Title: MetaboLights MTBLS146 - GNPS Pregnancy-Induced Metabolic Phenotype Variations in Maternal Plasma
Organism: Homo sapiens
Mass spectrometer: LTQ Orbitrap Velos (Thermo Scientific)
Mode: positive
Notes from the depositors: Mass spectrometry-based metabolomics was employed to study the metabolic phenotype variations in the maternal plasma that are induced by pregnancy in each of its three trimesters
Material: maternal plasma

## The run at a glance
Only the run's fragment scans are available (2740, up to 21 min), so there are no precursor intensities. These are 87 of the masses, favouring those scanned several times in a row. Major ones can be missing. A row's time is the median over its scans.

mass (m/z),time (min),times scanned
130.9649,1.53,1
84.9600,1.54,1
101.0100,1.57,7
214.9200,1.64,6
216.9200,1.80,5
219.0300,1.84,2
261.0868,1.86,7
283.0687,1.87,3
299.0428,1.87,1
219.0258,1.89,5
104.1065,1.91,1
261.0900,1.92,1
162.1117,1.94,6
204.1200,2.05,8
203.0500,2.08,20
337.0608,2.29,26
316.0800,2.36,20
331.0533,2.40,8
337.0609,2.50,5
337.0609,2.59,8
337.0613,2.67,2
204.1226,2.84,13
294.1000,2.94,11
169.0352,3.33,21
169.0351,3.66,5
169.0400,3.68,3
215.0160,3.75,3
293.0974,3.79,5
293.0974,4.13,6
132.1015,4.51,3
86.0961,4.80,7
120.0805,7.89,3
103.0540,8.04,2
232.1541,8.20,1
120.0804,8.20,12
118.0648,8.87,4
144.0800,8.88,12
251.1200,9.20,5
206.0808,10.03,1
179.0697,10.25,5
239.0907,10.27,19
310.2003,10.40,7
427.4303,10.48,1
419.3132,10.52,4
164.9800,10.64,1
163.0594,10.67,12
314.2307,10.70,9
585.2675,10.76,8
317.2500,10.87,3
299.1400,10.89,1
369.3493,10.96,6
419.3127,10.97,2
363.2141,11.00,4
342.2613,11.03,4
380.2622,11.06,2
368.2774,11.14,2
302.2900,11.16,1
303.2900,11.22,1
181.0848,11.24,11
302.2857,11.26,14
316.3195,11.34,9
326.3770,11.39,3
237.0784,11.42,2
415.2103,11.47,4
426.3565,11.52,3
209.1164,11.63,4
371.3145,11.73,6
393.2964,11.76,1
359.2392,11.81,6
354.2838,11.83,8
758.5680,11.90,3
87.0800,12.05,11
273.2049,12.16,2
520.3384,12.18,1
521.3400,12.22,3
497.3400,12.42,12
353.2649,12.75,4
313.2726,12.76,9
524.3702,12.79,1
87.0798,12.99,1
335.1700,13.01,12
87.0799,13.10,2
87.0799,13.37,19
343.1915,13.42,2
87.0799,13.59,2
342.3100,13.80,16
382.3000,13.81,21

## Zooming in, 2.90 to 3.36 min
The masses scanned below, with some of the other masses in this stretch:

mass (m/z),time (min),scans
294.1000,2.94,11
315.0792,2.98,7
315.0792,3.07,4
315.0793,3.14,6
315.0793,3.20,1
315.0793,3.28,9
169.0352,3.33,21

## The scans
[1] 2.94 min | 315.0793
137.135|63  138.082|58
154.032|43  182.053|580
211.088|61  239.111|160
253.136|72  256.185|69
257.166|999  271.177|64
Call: Best ion formula, uncertain: C10H16N2NaO8+. This scan alone may not settle the call. Some main peaks are unassigned, so the spectrum may be mixed.

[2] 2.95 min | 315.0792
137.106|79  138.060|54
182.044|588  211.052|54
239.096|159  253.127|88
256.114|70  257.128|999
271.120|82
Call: Best ion formula, uncertain: C10H16N2NaO8+. This scan alone may not settle the call. Some main peaks are unassigned, so the spectrum may be mixed.

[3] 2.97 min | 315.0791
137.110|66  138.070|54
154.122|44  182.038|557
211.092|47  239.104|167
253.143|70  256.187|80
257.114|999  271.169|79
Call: Best ion formula, uncertain: C10H16N2NaO8+. This scan alone may not settle the call. Some main peaks are unassigned, so the spectrum may be mixed.

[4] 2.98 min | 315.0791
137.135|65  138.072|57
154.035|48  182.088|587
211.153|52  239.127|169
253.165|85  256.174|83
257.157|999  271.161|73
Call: Best ion formula, uncertain: C10H16N2NaO8+. This scan alone may not settle the call. Some main peaks are unassigned, so the spectrum may be mixed.

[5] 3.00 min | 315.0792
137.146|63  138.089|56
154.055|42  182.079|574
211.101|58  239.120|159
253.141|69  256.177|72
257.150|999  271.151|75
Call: Best ion formula, uncertain: C10H16N2NaO8+. This scan alone may not settle the call. Some main peaks are unassigned, so the spectrum may be mixed.

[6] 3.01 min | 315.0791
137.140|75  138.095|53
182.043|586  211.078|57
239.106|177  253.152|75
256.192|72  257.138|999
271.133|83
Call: Best ion formula, uncertain: C10H16N2NaO8+. This scan alone may not settle the call. Some main peaks are unassigned, so the spectrum may be mixed.

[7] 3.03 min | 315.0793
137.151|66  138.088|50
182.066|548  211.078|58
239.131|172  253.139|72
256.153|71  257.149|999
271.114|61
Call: Best ion formula, uncertain: C10H16N2NaO8+. This scan alone may not settle the call. Some main peaks are unassigned, so the spectrum may be mixed.

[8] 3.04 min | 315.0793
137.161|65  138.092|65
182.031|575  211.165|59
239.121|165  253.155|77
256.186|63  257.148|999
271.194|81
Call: Best ion formula, uncertain: C10H16N2NaO8+. This scan alone may not settle the call. Some main peaks are unassigned, so the spectrum may be mixed.

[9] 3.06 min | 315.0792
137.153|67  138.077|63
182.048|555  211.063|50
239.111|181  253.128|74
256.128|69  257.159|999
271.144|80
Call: Best ion formula, uncertain: C10H16N2NaO8+. This scan alone may not settle the call. Some main peaks are unassigned, so the spectrum may be mixed.

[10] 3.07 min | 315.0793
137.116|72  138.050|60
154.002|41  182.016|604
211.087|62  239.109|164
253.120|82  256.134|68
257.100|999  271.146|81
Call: Best ion formula, uncertain: C10H16N2NaO8+. This scan alone may not settle the call. Some main peaks are unassigned, so the spectrum may be mixed.

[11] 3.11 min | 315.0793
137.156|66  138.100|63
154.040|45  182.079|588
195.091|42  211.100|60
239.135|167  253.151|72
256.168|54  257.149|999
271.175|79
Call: Best ion formula, uncertain: C10H16N2NaO8+. This scan alone may not settle the call. Some main peaks are unassigned, so the spectrum may be mixed.

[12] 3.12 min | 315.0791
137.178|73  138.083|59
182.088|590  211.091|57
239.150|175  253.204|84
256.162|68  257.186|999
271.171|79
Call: Best ion formula, uncertain: C10H16N2NaO8+. This scan alone may not settle the call. Some main peaks are unassigned, so the spectrum may be mixed.

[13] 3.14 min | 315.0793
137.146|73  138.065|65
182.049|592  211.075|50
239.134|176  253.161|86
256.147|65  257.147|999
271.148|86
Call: Best ion formula, uncertain: C10H16N2NaO8+. This scan alone may not settle the call. Some main peaks are unassigned, so the spectrum may be mixed.

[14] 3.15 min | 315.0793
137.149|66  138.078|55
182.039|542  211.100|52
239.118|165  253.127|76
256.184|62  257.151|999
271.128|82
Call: Best ion formula, uncertain: C10H16N2NaO8+. This scan alone may not settle the call. Some main peaks are unassigned, so the spectrum may be mixed.

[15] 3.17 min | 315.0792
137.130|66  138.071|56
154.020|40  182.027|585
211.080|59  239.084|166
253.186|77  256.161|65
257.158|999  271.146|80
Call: Best ion formula, uncertain: C10H16N2NaO8+. This scan alone may not settle the call. Some main peaks are unassigned, so the spectrum may be mixed.

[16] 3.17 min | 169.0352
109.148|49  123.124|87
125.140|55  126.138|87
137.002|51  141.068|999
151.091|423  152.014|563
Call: The ion is C5H5N4O3+. This scan alone may not settle the call. Some main peaks are unassigned, so the spectrum may be mixed.

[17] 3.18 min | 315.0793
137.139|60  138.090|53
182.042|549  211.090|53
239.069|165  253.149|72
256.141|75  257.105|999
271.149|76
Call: Best ion formula, uncertain: C10H16N2NaO8+. Some main peaks are unassigned, so the spectrum may be mixed.

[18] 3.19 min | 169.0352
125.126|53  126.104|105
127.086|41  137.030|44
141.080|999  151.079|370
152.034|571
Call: The ion is C5H5N4O3+. This scan alone may not settle the call. Some main peaks are unassigned, so the spectrum may be mixed.

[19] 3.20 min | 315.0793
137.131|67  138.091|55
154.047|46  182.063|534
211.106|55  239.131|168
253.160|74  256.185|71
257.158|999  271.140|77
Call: Best ion formula, uncertain: C10H16N2NaO8+. This scan alone may not settle the call. Some main peaks are unassigned, so the spectrum may be mixed.

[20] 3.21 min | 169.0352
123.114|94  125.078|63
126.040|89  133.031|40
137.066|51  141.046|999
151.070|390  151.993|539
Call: The ion is C5H5N4O3+. This scan alone may not settle the call. Some main peaks are unassigned, so the spectrum may be mixed.

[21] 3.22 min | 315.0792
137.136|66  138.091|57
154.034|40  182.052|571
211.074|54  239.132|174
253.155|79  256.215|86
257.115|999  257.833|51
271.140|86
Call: The ion is C10H16N2NaO8+. This scan alone may not settle the call. Some main peaks are unassigned, so the spectrum may be mixed.

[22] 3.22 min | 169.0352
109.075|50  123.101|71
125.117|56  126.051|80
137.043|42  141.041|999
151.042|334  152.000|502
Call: [M+H]+ of C5H4N4O3, probably Uric acid, O=c1[nH]c(=O)c2[nH]c(O)nc2[nH]1. This scan alone may not settle the call.
Peak assignments: 141.041 C4H5N4O2+ (CO lost)
Ranked candidates for C5H4N4O3 [M+H]+: Uric acid, O=c1[nH]c(=O)c2[nH]c(O)nc2[nH]1, p=75%; other, p=25%

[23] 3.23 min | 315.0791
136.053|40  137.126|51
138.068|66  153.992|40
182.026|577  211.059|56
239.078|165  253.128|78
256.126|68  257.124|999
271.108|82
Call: Best ion formula, uncertain: C10H16N2NaO8+. This scan alone may not settle the call. Some main peaks are unassigned, so the spectrum may be mixed.

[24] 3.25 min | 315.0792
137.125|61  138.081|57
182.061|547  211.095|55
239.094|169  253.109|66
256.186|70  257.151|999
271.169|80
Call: Best ion formula, uncertain: C10H16N2NaO8+. This scan alone may not settle the call. Some main peaks are unassigned, so the spectrum may be mixed.

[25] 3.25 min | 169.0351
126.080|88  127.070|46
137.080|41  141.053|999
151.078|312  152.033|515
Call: The ion is C5H5N4O3+. This scan alone may not settle the call. Some main peaks are unassigned, so the spectrum may be mixed.

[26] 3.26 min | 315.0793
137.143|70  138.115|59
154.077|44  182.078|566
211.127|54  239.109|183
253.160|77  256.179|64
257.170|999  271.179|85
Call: The ion is C10H16N2NaO8+. This scan alone may not settle the call. Some main peaks are unassigned, so the spectrum may be mixed.

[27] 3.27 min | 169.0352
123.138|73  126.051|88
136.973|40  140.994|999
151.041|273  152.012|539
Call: Best ion formula, uncertain: C5H5N4O3+. This scan alone may not settle the call. Some main peaks are unassigned, so the spectrum may be mixed.

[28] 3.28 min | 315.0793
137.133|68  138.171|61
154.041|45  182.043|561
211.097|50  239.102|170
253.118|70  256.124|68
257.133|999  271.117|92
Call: The ion is C10H16N2NaO8+. This scan alone may not settle the call. Some main peaks are unassigned, so the spectrum may be mixed.

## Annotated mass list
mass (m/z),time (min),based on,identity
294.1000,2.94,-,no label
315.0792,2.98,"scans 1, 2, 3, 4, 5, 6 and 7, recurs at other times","tentatively C10H16N2NaO8+ (the spectrum may be mixed) (perhaps background, or a peak's tail)"
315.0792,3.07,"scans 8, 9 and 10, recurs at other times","tentatively C10H16N2NaO8+ (the spectrum may be mixed) (perhaps background, or a peak's tail)"
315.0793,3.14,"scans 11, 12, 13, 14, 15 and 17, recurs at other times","tentatively C10H16N2NaO8+ (the spectrum may be mixed) (perhaps background, or a peak's tail)"
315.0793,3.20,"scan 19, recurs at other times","tentatively C10H16N2NaO8+ (the spectrum may be mixed) (perhaps background, or a peak's tail)"
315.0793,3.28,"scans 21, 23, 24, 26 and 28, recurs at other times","probably C10H16N2NaO8+ (the spectrum may be mixed) (perhaps background, or a peak's tail)"
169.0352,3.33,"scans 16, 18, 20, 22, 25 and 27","likely Uric acid, C5H4N4O3 [M+H]+"